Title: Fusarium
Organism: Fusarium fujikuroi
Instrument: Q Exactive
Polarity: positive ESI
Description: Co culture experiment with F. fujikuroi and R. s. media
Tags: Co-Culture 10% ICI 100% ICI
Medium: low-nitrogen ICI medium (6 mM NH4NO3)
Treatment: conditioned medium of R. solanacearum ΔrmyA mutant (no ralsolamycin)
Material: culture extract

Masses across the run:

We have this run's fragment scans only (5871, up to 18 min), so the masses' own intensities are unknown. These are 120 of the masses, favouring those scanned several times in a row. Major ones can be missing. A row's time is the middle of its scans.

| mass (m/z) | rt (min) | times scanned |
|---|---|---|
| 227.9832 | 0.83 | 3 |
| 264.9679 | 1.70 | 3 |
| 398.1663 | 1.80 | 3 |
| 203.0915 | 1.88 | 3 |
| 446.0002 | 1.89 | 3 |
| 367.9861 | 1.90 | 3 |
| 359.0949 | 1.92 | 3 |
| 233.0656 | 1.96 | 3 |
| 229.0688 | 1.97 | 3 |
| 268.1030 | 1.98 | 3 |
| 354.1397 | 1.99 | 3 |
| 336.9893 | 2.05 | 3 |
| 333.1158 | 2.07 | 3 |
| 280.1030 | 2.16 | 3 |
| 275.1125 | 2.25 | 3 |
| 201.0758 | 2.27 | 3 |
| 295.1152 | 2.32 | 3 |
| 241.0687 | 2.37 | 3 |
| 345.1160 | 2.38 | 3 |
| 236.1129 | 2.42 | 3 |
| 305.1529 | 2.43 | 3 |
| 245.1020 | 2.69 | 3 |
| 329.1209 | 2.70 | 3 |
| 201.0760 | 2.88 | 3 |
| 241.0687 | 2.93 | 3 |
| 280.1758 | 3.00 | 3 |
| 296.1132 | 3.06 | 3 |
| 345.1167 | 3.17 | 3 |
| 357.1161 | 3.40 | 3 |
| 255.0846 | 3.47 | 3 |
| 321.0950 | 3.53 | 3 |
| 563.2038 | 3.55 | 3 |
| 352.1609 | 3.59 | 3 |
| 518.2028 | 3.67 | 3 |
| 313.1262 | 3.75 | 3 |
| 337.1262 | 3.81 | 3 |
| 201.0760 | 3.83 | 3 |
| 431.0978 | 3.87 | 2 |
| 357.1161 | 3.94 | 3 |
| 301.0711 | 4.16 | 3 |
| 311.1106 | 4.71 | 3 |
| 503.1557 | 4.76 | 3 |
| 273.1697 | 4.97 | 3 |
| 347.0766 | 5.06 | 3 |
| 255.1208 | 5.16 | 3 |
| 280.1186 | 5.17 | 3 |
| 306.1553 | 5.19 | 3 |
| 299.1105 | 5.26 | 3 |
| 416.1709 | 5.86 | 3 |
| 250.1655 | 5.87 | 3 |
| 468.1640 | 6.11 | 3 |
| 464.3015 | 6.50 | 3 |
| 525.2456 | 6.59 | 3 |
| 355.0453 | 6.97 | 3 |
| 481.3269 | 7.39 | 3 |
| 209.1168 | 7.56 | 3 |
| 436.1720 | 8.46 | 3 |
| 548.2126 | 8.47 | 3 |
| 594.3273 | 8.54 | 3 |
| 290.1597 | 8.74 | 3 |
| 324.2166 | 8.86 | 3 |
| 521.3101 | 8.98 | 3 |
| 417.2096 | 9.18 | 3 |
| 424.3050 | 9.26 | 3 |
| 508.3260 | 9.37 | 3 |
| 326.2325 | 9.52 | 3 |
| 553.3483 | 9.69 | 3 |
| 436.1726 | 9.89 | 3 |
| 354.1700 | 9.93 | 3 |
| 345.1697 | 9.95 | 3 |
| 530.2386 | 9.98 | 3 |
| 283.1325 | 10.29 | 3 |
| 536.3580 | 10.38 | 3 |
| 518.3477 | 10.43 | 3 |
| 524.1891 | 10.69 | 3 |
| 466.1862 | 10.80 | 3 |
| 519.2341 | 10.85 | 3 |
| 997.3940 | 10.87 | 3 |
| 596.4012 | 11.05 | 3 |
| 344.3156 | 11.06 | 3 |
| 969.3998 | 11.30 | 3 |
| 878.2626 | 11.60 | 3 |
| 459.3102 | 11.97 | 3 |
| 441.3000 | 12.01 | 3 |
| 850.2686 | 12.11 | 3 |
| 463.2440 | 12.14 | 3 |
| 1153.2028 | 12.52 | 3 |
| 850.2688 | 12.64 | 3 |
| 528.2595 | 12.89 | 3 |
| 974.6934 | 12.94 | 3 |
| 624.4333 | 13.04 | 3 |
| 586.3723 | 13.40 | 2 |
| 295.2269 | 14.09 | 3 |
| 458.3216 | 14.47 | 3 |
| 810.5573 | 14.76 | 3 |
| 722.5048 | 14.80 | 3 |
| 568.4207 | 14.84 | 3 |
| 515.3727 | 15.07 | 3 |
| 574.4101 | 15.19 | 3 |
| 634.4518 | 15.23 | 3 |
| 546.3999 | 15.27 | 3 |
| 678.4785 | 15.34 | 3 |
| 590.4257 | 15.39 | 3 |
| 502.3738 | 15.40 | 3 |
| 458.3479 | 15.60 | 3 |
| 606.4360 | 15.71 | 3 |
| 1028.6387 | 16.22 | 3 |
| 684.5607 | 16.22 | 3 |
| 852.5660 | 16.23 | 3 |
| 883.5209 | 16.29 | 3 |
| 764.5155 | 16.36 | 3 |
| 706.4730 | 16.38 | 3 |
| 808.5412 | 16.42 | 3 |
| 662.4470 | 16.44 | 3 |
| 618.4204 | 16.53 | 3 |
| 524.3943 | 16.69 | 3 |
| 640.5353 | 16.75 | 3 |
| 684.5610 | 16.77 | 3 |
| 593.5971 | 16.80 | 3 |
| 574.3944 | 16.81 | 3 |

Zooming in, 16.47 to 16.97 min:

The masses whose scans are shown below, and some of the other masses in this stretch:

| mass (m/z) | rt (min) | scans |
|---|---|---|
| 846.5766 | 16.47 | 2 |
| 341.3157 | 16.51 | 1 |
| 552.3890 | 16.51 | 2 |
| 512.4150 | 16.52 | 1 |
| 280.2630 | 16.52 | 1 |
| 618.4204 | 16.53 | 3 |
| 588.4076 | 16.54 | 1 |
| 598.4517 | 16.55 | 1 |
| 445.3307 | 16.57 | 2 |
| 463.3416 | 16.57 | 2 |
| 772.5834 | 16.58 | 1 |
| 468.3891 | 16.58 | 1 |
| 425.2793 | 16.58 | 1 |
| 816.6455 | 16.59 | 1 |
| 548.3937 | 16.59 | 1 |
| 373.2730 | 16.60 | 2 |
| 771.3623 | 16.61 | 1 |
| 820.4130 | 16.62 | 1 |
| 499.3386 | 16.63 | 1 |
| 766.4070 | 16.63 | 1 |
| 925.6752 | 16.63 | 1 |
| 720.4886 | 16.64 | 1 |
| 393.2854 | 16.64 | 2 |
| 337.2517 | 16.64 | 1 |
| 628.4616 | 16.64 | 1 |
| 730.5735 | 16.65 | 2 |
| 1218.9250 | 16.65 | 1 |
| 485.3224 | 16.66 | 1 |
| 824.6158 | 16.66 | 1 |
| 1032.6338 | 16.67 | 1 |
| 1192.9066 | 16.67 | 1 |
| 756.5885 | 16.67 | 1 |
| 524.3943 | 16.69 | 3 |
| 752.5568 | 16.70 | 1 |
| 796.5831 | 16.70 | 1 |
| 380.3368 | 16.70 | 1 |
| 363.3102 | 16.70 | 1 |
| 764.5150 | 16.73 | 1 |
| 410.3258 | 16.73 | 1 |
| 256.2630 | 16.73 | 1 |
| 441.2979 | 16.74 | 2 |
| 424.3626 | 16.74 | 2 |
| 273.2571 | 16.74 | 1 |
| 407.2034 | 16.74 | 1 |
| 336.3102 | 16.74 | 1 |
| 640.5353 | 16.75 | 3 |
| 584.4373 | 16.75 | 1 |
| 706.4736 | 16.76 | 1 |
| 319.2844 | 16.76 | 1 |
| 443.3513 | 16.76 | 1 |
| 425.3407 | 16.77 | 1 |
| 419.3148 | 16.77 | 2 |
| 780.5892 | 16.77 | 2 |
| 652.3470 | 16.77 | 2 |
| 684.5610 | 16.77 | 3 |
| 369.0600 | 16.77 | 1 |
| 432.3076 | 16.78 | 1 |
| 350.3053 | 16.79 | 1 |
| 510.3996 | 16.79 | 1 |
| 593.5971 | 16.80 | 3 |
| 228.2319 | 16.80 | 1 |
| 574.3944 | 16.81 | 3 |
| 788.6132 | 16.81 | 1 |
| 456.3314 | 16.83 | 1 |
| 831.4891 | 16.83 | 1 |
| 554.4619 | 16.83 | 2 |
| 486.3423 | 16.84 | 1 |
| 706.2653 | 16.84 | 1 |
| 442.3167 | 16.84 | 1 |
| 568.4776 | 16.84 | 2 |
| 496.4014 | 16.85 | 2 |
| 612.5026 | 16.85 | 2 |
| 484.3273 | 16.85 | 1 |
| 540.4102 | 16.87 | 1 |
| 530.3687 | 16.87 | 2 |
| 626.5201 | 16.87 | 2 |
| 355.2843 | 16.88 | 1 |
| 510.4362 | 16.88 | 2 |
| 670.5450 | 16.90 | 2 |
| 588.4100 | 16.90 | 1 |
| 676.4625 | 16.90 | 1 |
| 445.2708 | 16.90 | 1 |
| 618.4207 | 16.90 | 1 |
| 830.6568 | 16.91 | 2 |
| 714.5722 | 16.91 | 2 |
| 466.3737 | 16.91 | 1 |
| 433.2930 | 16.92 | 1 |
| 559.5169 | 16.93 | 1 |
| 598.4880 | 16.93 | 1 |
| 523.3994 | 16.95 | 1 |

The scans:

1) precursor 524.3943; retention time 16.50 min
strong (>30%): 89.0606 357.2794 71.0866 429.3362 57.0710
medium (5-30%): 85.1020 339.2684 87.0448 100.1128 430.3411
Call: Likely formula C30H50O6 ([M+NH4]+, ion C30H54NO6+). (p = 0.91). Class: Steroids and steroid derivatives.
Annotated peaks:
  57.0710 = C4H9+
  71.0866 = C5H11+
  85.1020 = C6H13+
  87.0448 = C4H7O2+
  429.3362 = C28H45O3+

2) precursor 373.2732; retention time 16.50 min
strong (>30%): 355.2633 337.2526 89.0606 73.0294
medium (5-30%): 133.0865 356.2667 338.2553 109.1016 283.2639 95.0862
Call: Composition C24H37O3+; not identified further. (p = 0.96). Class: Steroids and steroid derivatives.
Annotated peaks:
  73.0294 = C3H5O2+
  95.0862 = C7H11+
  109.1016 = C8H13+
  337.2526 = C24H33O+ loss of 2 H2O
  355.2633 = C24H35O2+ loss of H2O

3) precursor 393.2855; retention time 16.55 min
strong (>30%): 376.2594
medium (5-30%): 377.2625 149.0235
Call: Ion formula probably C21H37N4O3+. (p = 0.64).
Annotated peaks:
  149.0235 = C8H5O3+
  376.2594 = C21H34N3O3+ loss of NH3
Ranked candidates for C21H33N3O3 [M+NH4]+:
  CC(C)(C)C(=O)Nc1cc(NC(=O)C(C)(C)C)cc(NC(=O)C(C)(C)C)c1: 25%
  other: 75%

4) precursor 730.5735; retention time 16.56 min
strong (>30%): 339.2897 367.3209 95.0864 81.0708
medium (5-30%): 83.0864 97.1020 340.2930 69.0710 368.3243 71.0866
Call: Composition C41H81NO7P+; not identified further. (p = 1.00).
Annotated peaks:
  69.0710 = C5H9+
  71.0866 = C5H11+
  81.0708 = C6H9+
  83.0864 = C6H11+
  95.0864 = C7H11+
  97.1020 = C7H13+
  339.2897 = C21H39O3+
  367.3209 = C23H43O3+

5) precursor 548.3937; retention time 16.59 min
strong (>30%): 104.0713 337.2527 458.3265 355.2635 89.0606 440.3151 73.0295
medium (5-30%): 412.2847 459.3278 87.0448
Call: Ion formula probably C32H54NO6+. (p = 0.84).
Annotated peaks:
  73.0295 = C3H5O2+
  87.0448 = C4H7O2+
  104.0713 = C4H10NO2+
  355.2635 = C24H35O2+
  412.2847 = C23H40O6+•
  440.3151 = C25H44O6+•
  458.3265 = C28H44NO4+ loss of C4H10O2

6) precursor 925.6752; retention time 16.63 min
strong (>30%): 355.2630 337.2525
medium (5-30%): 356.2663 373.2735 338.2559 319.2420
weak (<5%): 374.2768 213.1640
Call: Ion formula probably C56H93O10+. (p = 0.51).
Annotated peaks:
  213.1640 = C16H21+
  319.2420 = C24H31+
  337.2525 = C24H33O+
  355.2630 = C24H35O2+
  373.2735 = C24H37O3+

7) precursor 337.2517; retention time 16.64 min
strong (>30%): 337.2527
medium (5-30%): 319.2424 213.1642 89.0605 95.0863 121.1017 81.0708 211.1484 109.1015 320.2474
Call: Ion formula probably C24H33O+. May be an in-source fragment. (p = 0.85).
Annotated peaks:
  81.0708 = C6H9+
  95.0863 = C7H11+
  109.1015 = C8H13+
  121.1017 = C9H13+
  211.1484 = C16H19+
  213.1642 = C16H21+
  319.2424 = C24H31+ loss of H2O
  337.2527 = C24H33O+ precursor

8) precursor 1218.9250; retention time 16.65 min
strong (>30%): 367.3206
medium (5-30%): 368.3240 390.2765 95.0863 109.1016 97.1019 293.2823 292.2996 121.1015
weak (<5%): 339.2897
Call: Low-mass fragments fit 121.1015 C9H13+, 109.1016 C8H13+, 97.1019 C7H13+, 95.0863 C7H11+. Formula: undetermined. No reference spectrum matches.

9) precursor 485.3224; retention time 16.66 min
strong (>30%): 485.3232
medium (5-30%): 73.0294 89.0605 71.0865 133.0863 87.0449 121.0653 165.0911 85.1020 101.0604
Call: Low-mass fragments fit 133.0863 C6H13O3+, 121.0653 C8H9O+, 101.0604 C5H9O2+, 89.0605 C4H9O2+, 87.0449 C4H7O2+, 85.1020 C6H13+, 73.0294 C3H5O2+, 71.0865 C5H11+. Possible markers: 133.0863 (polyethylene glycol unit), 89.0605 (polyethylene glycol unit). Ranked ion formulas (unconfirmed): C25H45N2O7+, score 0.35. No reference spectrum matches.

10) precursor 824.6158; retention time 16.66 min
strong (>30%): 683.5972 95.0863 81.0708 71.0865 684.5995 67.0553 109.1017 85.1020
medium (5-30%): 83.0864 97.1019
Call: phosphatidylethanolamine; PE 42:4; C47H86NO8P; [M+H]+. Sum composition; the individual chains are not resolved.
Annotated peaks:
  67.0553 = C5H7+
  71.0865 = C5H11+
  81.0708 = C6H9+
  83.0864 = C6H11+
  85.1020 = C6H13+
  95.0863 = C7H11+
  97.1019 = C7H13+
  109.1017 = C8H13+
  683.5972 = C45H79O4+

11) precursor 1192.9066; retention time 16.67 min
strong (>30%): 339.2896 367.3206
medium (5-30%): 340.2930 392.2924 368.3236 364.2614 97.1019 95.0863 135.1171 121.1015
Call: Low-mass fragments fit 135.1171 C10H15+, 121.1015 C9H13+, 97.1019 C7H13+, 95.0863 C7H11+. Formula: undetermined. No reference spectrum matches.

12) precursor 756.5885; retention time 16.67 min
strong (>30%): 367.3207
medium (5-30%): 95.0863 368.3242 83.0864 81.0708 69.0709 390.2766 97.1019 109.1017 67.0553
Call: Likely formula C43H82NO7P ([M+H]+, ion C43H83NO7P+). (p = 0.98). Class: Glycerophospholipids.
Annotated peaks:
  67.0553 = C5H7+
  69.0709 = C5H9+
  81.0708 = C6H9+
  83.0864 = C6H11+
  95.0863 = C7H11+
  97.1019 = C7H13+
  109.1017 = C8H13+
  367.3207 = C23H43O3+
  390.2766 = C20H41NO4P+

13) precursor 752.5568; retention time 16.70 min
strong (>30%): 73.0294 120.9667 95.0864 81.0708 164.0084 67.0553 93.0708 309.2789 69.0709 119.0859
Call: Probably PE O-36:2, C41H80NO7P, as [M+Na]+. This ion alone may not settle the call. (p = 0.84).
Annotated peaks:
  67.0553 = C5H7+
  69.0709 = C5H9+
  73.0294 = C3H5O2+
  81.0708 = C6H9+
  93.0708 = C7H9+
  95.0864 = C7H11+
  119.0859 = C9H11+
  164.0084 = C2H8NNaO4P+

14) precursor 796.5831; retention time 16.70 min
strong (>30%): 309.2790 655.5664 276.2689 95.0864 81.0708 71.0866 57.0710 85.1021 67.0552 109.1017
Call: [M+H]+ of PE 40:4, C45H82NO8P (rule-based lipid annotation). Only the total of carbons and double bonds is known.
Annotated peaks:
  57.0710 = C4H9+
  67.0552 = C5H7+
  71.0866 = C5H11+
  81.0708 = C6H9+
  85.1021 = C6H13+
  95.0864 = C7H11+
  109.1017 = C8H13+
  276.2689 = C19H34N+
  309.2790 = C20H37O2+
  655.5664 = C43H75O4+

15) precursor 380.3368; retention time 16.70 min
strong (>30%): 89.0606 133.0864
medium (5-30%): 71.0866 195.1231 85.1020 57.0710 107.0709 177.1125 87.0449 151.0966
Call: [M+NH4]+ of C20H42O5; probably 3,6,9,12-Tetraoxatetracosan-1-ol, CCCCCCCCCCCCOCCOCCOCCOCCO or a near isomer. (p = 0.80). Class: Organooxygen compounds.
Annotated peaks:
  57.0710 = C4H9+
  71.0866 = C5H11+
  85.1020 = C6H13+
  87.0449 = C4H7O2+
  107.0709 = C4H11O3+
  151.0966 = C6H15O4+
  195.1231 = C8H19O5+

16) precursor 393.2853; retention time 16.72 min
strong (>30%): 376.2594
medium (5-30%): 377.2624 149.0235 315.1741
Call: Ion formula probably C21H37N4O3+. (p = 0.64).
Annotated peaks:
  149.0235 = C8H5O3+
  376.2594 = C21H34N3O3+ loss of NH3
Ranked candidates for C21H33N3O3 [M+NH4]+:
  CC(C)(C)C(=O)Nc1cc(NC(=O)C(C)(C)C)cc(NC(=O)C(C)(C)C)c1: 25%
  other: 75%

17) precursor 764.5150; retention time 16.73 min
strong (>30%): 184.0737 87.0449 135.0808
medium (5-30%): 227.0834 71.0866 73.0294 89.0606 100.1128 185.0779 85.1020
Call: Low-mass fragments fit 135.0808 C9H11O+, 100.1128 C6H14N+, 89.0606 C4H9O2+, 87.0449 C4H7O2+, 85.1020 C6H13+, 73.0294 C3H5O2+. Formula: undetermined. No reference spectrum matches.

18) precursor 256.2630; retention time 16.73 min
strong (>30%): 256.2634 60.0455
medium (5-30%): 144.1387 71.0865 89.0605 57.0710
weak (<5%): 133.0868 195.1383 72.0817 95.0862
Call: Likely formula C16H33NO ([M+H]+, ion C16H34NO+). (p = 0.74).
Annotated peaks:
  57.0710 = C4H9+
  60.0455 = C2H6NO+
  71.0865 = C5H11+
  72.0817 = C4H10N+
  95.0862 = C7H11+
  144.1387 = C8H18NO+
  256.2634 = C16H34NO+ precursor
Ranked candidates for C16H33NO [M+H]+:
  N-tetradecylacetamide, CCCCCCCCCCCCCCNC(C)=O: 16%
  N-tetradecan-2-ylacetamide, CCCCCCCCCCCCC(C)NC(C)=O: 4%
  other: 80%

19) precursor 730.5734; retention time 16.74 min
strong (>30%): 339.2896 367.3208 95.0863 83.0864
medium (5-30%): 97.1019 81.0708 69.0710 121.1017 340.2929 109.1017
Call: Composition C41H81NO7P+; not identified further. (p = 1.00). Class: Glycerophospholipids.
Annotated peaks:
  69.0710 = C5H9+
  81.0708 = C6H9+
  83.0864 = C6H11+
  95.0863 = C7H11+
  97.1019 = C7H13+
  109.1017 = C8H13+
  121.1017 = C9H13+
  339.2896 = C21H39O3+
  367.3208 = C23H43O3+

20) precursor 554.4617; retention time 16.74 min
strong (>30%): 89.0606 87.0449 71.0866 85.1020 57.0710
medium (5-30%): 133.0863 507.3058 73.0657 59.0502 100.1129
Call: Likely formula C29H60O8 ([M+NH4]+, ion C29H64NO8+). (p = 0.98). Class: Organooxygen compounds.
Annotated peaks:
  57.0710 = C4H9+
  59.0502 = C3H7O+
  71.0866 = C5H11+
  73.0657 = C4H9O+
  85.1020 = C6H13+
  87.0449 = C4H7O2+
Ranked candidates for C29H60O8 [M+NH4]+:
  CCCCCCCCCCCCOCC(C)OCC(C)OCC(C)OCCOCCOCCOCCO: 19%
  CCCCCCCCCCCCCOCC(C)OCC(C)OCCOCCOCCOCCOCCO: 5%
  CCCCCCCCCCCCOCCOCCOCCOCCOCCOCCOCCOC(C)C: 5%
  CCCCCCCCCCCCCCCOCCOCCOCCOCCOCCOCCOCCO: 4%
  other: 67%

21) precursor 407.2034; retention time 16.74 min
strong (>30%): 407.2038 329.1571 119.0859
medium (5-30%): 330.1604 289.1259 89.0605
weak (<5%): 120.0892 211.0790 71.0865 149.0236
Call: Ion formula probably C20H32NaO7+. The call may need more than this one scan. (p = 0.54).
Annotated peaks:
  71.0865 = C5H11+
  89.0605 = C4H9O2+
  119.0859 = C9H11+
  149.0236 = C8H5O3+
  289.1259 = C11H22NaO7+
  329.1571 = C14H26NaO7+ loss of C6H6
  407.2038 = C20H32NaO7+ precursor

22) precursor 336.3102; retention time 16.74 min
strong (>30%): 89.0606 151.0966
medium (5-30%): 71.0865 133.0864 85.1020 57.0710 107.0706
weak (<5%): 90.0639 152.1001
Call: [M+NH4]+ of C18H38O4; probably Triethylene Glycol Monododecyl Ether, CCCCCCCCCCCCOCCOCCOCCO or a near isomer. (p = 0.79). Class: Organooxygen compounds.
Annotated peaks:
  57.0710 = C4H9+
  71.0865 = C5H11+
  85.1020 = C6H13+
  107.0706 = C4H11O3+
  151.0966 = C6H15O4+

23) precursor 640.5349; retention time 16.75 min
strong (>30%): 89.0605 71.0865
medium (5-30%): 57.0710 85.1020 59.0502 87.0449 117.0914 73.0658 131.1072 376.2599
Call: [M+NH4]+ of C34H70O9; a weak lead is CCCCCCCCCCCCCCCCCCOCCOCCOCCOCCOCCOCCOCCOCCO or something close to it. (p = 0.59).
Annotated peaks:
  57.0710 = C4H9+
  59.0502 = C3H7O+
  71.0865 = C5H11+
  73.0658 = C4H9O+
  85.1020 = C6H13+
  87.0449 = C4H7O2+
  117.0914 = C6H13O2+
  131.1072 = C7H15O2+

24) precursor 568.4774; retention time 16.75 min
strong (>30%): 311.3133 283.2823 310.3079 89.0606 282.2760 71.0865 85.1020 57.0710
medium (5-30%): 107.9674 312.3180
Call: Ion formula probably C30H66NO8+.

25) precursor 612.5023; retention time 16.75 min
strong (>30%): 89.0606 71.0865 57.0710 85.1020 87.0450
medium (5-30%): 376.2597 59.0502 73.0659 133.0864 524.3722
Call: [M+NH4]+ of C32H66O9; a weak lead is CCCCCCCCCCCCCCCCOCCOCCOCCOCCOCCOCCOCCOCCO or something close to it. (p = 0.52). Class: Organooxygen compounds.
Annotated peaks:
  57.0710 = C4H9+
  59.0502 = C3H7O+
  71.0865 = C5H11+
  73.0659 = C4H9O+
  85.1020 = C6H13+
  87.0450 = C4H7O2+
Ranked candidates for C32H66O9 [M+NH4]+:
  CCCCCCCCCCCCCCCCOCCOCCOCCOCCOCCOCCOCCOCCO: 24%
  CCCCCCCCCCCCCCOCC(C)OCC(C)OCCOCCOCCOCCOCCOCCO: 8%
  CCCCCCCCCCCCCCCOCC(C)OCCOCCOCCOCCOCCOCCOCCO: 3%
  other: 65%

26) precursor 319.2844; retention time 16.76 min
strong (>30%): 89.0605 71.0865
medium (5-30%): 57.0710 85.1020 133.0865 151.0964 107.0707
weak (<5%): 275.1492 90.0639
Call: Comes out with scan 22, and together they fit one molecule, C18H38O4, as [M+NH4]+ there and [M+H]+ here. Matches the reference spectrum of Triethylene Glycol Monododecyl Ether. Formula C18H38O4, ion [M+H]+, structure CCCCCCCCCCCCOCCOCCOCCO. Chain, branch and double-bond positions are not determined.
Annotated peaks:
  57.0710 = C4H9+
  71.0865 = C5H11+
  85.1020 = C6H13+
  107.0707 = C4H11O3+
  151.0964 = C6H15O4+

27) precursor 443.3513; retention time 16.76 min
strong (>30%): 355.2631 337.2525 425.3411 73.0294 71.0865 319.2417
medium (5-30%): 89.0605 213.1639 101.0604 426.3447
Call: [M+H-2H2O]+ of C29H50O5; probably CC(C)C(C)OC(=O)CCC(C)C1CCC2C3C(O)CC4CC(O)CCC4(C)C3CC(O)C12C or a near isomer. (p = 0.71).
Annotated peaks:
  71.0865 = C5H11+
  73.0294 = C3H5O2+
  101.0604 = C5H9O2+
  213.1639 = C16H21+
  355.2631 = C24H35O2+ loss of C5H12O
  425.3411 = C29H45O2+ loss of H2O
Ranked candidates for C29H50O5 [M+H-2H2O]+:
  CC(C)C(C)OC(=O)CCC(C)C1CCC2C3C(O)CC4CC(O)CCC4(C)C3CC(O)C12C: 23%
  CCCCCOC(=O)CCC(C)C1CCC2C3C(O)CC4CC(O)CCC4(C)C3CC(O)C12C: 16%
  other: 61%

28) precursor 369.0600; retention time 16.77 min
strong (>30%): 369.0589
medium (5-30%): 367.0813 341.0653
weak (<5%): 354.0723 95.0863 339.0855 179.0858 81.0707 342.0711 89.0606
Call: Losses from the precursor: CO to 341.0653. Low-mass fragments fit 95.0863 C7H11+, 89.0606 C4H9O2+, 81.0707 C6H9+. Formula: undetermined. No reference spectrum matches.

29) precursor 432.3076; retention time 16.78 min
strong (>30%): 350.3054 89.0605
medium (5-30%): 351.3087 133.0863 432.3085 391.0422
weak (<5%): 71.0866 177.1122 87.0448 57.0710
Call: Likely formula C24H43NO4 ([M+Na]+, ion C24H43NNaO4+). (p = 0.89). Class: Fatty Acyls. This ion alone may not settle the call.
Annotated peaks:
  71.0866 = C5H11+
  432.3085 = C24H43NNaO4+ precursor

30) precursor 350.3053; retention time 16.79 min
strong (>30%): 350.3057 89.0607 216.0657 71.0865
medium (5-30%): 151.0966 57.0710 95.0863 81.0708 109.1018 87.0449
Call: Ion formula probably C22H40NO2+. (p = 0.87).
Annotated peaks:
  57.0710 = C4H9+
  71.0865 = C5H11+
  81.0708 = C6H9+
  87.0449 = C4H7O2+
  95.0863 = C7H11+
  109.1018 = C8H13+
  350.3057 = C22H40NO2+ precursor

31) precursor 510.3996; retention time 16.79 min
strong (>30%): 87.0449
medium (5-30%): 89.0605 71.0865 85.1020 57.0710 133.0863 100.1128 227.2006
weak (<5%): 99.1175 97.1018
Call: Ranked ion formulas (unconfirmed): C26H56NO8+, score 0.62. Assuming C26H56NO8+: fragments: 227.2006 C14H27O2+, 133.0863 C6H13O3+, 99.1175 C7H15+, 89.0605 C4H9O2+, 87.0449 C4H7O2+, 85.1020 C6H13+, 71.0865 C5H11+, 57.0710 C4H9+. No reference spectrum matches.

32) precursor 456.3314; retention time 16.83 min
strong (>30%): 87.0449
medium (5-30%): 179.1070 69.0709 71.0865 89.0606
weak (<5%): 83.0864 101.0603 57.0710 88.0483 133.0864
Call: Likely formula C25H42O6 ([M+NH4]+, ion C25H46NO6+). (p = 0.75).
Annotated peaks:
  57.0710 = C4H9+
  69.0709 = C5H9+
  71.0865 = C5H11+
  83.0864 = C6H11+
  87.0449 = C4H7O2+
  101.0603 = C5H9O2+
  179.1070 = C11H15O2+

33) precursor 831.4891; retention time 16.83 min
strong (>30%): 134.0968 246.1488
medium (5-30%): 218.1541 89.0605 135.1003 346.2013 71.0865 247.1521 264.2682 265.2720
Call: Low-mass fragments fit 134.0968 C9H12N+, 89.0605 C4H9O2+, 71.0865 C5H11+. Formula: undetermined. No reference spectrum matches.

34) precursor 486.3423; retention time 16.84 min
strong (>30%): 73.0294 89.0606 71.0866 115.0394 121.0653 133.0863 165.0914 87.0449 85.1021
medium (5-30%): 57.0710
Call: Likely formula C26H44O7 ([M+NH4]+, ion C26H48NO7+). (p = 0.77).
Annotated peaks:
  57.0710 = C4H9+
  71.0866 = C5H11+
  73.0294 = C3H5O2+
  85.1021 = C6H13+
  87.0449 = C4H7O2+
  115.0394 = C5H7O3+
  121.0653 = C8H9O+
  165.0914 = C10H13O2+

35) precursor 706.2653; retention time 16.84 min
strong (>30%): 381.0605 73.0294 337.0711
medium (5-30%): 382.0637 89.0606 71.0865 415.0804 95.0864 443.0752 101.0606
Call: Low-mass fragments fit 101.0606 C5H9O2+, 95.0864 C7H11+, 89.0606 C4H9O2+, 73.0294 C3H5O2+, 71.0865 C5H11+. Possible markers: 89.0606 (polyethylene glycol unit). Formula: undetermined. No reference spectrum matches.

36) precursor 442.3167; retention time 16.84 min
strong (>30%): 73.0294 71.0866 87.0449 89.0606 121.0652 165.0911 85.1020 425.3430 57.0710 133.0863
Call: Ion formula probably C24H44NO6+. (p = 0.62).
Annotated peaks:
  57.0710 = C4H9+
  71.0866 = C5H11+
  73.0294 = C3H5O2+
  85.1020 = C6H13+
  87.0449 = C4H7O2+
  121.0652 = C8H9O+
  165.0911 = C10H13O2+
Ranked candidates for C24H40O6 [M+NH4]+:
  CCCCCCCCc1ccc(OCCOCCOCCOCCCC(=O)O)cc1: 7%
  CCCCCCCCCc1ccc(OCCOCCOCCOCCC(=O)O)cc1: 4%
  other: 89%

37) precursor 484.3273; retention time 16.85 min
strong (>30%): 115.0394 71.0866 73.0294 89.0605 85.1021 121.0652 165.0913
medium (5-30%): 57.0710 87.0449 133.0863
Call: Likely formula C26H42O7 ([M+NH4]+, ion C26H46NO7+). (p = 0.79).
Annotated peaks:
  57.0710 = C4H9+
  71.0866 = C5H11+
  73.0294 = C3H5O2+
  85.1021 = C6H13+
  87.0449 = C4H7O2+
  115.0394 = C5H7O3+
  121.0652 = C8H9O+
  165.0913 = C10H13O2+

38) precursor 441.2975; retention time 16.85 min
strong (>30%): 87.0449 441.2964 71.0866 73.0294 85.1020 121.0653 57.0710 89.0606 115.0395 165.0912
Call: Low-mass fragments fit 121.0653 C8H9O+, 115.0395 C5H7O3+, 89.0606 C4H9O2+, 87.0449 C4H7O2+, 85.1020 C6H13+, 73.0294 C3H5O2+. Possible markers: 89.0606 (polyethylene glycol unit). Formula: undetermined. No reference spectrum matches.

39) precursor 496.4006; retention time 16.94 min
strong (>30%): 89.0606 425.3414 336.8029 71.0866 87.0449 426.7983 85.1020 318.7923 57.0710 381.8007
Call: Likely formula C29H50O5 ([M+NH4]+, ion C29H54NO5+). (p = 0.80).
Annotated peaks:
  57.0710 = C4H9+
  71.0866 = C5H11+
  85.1020 = C6H13+
  87.0449 = C4H7O2+
  425.3414 = C29H45O2+
Ranked candidates for C29H50O5 [M+NH4]+:
  CC(C)C(C)OC(=O)CCC(C)C1CCC2C3C(O)CC4CC(O)CCC4(C)C3CC(O)C12C: 11%
  CCCCCOC(=O)CCC(C)C1CCC2C3C(O)CC4CC(O)CCC4(C)C3CC(O)C12C: 7%
  other: 82%

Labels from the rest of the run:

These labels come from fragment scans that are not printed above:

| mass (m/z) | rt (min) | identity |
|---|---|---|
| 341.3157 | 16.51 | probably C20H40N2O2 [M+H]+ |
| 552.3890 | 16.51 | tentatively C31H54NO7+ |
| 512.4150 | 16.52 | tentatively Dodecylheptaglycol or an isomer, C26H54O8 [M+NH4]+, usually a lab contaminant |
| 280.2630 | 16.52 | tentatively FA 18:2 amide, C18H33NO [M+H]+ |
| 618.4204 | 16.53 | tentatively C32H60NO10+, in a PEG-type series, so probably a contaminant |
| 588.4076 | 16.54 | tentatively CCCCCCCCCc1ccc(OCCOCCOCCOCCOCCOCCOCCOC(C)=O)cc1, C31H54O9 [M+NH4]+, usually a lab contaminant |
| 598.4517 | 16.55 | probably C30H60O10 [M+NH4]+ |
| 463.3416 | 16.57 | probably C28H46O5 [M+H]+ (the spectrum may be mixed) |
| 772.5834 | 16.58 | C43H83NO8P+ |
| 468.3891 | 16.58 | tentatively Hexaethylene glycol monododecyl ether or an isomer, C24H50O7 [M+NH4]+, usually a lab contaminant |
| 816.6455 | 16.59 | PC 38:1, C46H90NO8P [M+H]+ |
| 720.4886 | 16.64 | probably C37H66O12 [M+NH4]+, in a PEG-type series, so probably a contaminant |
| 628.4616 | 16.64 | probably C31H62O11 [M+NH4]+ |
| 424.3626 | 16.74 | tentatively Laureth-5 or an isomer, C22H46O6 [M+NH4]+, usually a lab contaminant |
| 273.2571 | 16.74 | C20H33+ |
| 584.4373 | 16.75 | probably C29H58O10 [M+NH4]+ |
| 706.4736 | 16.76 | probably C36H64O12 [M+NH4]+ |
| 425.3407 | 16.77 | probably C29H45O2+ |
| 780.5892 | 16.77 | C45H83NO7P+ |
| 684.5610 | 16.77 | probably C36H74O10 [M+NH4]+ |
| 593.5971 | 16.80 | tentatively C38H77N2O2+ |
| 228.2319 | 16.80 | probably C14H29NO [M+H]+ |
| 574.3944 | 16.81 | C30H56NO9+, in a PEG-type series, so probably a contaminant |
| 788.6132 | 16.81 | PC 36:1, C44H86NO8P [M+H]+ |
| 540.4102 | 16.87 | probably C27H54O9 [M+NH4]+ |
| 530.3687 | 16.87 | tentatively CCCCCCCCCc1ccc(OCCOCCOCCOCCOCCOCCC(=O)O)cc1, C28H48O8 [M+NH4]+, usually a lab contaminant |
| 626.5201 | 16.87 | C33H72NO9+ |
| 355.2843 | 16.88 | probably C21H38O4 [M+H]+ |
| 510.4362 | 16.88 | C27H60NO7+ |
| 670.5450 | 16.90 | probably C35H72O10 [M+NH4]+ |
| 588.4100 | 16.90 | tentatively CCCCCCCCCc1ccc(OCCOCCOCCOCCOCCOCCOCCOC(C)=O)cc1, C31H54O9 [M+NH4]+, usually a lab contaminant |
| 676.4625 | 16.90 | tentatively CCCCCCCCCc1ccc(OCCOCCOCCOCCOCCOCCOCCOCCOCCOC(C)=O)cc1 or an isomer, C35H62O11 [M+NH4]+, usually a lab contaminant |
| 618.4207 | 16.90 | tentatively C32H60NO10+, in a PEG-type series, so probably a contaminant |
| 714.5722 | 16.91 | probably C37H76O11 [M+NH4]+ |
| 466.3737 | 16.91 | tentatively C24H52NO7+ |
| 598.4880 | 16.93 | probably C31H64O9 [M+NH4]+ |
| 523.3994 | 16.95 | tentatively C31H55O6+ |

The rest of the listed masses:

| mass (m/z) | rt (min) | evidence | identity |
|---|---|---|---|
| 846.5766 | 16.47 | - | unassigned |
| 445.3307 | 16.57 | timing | probably [M+H-H2O]+ of the molecule that gives 463.3416 (C28H46O5) |
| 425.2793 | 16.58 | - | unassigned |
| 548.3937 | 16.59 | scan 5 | tentatively C32H54NO6+ |
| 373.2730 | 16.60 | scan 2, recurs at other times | C24H37O3+ (perhaps background, or a peak's tail) |
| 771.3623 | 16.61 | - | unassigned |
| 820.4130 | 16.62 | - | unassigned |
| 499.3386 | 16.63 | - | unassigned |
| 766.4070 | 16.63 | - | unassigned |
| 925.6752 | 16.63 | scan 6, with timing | probably [2M+H]+ of the molecule that gives 463.3416 (C28H46O5) |
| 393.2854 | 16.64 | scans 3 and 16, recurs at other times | tentatively C21H37N4O3+ (perhaps background, or a peak's tail) |
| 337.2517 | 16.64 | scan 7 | tentatively C24H33O+ |
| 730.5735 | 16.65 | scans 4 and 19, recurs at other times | C41H81NO7P+ (perhaps background, or a peak's tail) |
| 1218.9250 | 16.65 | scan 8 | unassigned |
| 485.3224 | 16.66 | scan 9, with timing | probably [M+Na]+ of the molecule that gives 463.3416 (C28H46O5) |
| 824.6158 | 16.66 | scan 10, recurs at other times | PE 42:4, C47H86NO8P [M+H]+ (perhaps background, or a peak's tail) |
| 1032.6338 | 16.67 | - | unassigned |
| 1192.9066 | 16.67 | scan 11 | unassigned |
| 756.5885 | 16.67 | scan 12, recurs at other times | probably C43H82NO7P [M+H]+ (perhaps background, or a peak's tail) |
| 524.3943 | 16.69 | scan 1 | probably C30H50O6 [M+NH4]+ |
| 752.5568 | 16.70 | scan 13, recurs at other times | likely PE O-36:2, C41H80NO7P [M+Na]+ (perhaps background, or a peak's tail) |
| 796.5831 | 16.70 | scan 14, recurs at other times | PE 40:4, C45H82NO8P [M+H]+ (perhaps background, or a peak's tail) |
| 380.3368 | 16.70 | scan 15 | likely 3,6,9,12-Tetraoxatetracosan-1-ol or an isomer, C20H42O5 [M+NH4]+, usually a lab contaminant |
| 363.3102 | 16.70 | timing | probably [M+H]+ of the molecule that gives 380.3368 (likely 3,6,9,12-Tetraoxatetracosan-1-ol or an isomer), usually a lab contaminant |
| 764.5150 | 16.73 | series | likely a PEG-type polymer or detergent, in a series 44.026 Da apart in neutral mass |
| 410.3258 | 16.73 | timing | probably [M+H]+ of the molecule that gives 432.3076 (C24H43NO4) |
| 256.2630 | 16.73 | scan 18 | probably C16H33NO [M+H]+ |
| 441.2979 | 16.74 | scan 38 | unassigned |
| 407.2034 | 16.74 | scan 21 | tentatively C20H32NaO7+ |
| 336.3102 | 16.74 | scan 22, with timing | probably [M+NH4]+ of the molecule that gives 319.2844 (putatively Triethylene Glycol Monododecyl Ether or an isomer), usually a lab contaminant |
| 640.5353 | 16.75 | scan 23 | tentatively CCCCCCCCCCCCCCCCCCOCCOCCOCCOCCOCCOCCOCCOCCO or an isomer, C34H70O9 [M+NH4]+, usually a lab contaminant |
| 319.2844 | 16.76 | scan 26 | putatively Triethylene Glycol Monododecyl Ether or an isomer, C18H38O4 [M+H]+, usually a lab contaminant |
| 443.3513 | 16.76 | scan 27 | likely CC(C)C(C)OC(=O)CCC(C)C1CCC2C3C(O)CC4CC(O)CCC4(C)C3CC(O)C12C or an isomer, C29H50O5 [M+H-2H2O]+ |
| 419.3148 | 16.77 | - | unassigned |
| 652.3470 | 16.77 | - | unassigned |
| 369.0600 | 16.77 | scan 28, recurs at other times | unassigned (perhaps background, or a peak's tail) |
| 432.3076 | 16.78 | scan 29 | probably C24H43NO4 [M+Na]+ |
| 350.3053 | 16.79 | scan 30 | tentatively C22H40NO2+ |
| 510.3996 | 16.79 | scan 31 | unassigned |
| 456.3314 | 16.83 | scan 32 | probably C25H42O6 [M+NH4]+ |
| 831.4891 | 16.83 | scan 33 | unassigned |
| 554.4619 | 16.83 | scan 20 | probably C29H60O8 [M+NH4]+ |
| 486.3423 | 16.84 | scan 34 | probably C26H44O7 [M+NH4]+ |
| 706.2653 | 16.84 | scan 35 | unassigned |
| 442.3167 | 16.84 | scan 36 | tentatively C24H44NO6+ |
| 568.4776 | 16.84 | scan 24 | tentatively C30H66NO8+ |
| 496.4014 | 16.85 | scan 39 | probably C29H50O5 [M+NH4]+ |
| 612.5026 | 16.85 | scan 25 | tentatively CCCCCCCCCCCCCCCCOCCOCCOCCOCCOCCOCCOCCOCCO or an isomer, C32H66O9 [M+NH4]+, usually a lab contaminant |
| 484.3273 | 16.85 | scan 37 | probably C26H42O7 [M+NH4]+ |
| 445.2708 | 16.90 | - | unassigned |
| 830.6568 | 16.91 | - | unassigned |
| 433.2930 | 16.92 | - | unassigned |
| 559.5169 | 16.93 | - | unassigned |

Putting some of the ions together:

- At 16.57 min, 4 masses probably come from one molecule, C28H46O5: 463.3416 [M+H]+, 485.3224 [M+Na]+, 445.3307 [M+H-H2O]+ and 925.6752 [2M+H]+.
- At 16.70 min, 2 masses probably come from one molecule, likely 3,6,9,12-Tetraoxatetracosan-1-ol or an isomer (C20H42O5), usually a lab contaminant: 380.3368 [M+NH4]+ and 363.3102 [M+H]+.
- At 16.76 min, 2 masses probably come from one molecule, putatively Triethylene Glycol Monododecyl Ether or an isomer (C18H38O4), usually a lab contaminant: 319.2844 [M+H]+ and 336.3102 [M+NH4]+.
- At 16.78 min, 2 masses probably come from one molecule, C24H43NO4: 432.3076 [M+Na]+ and 410.3258 [M+H]+.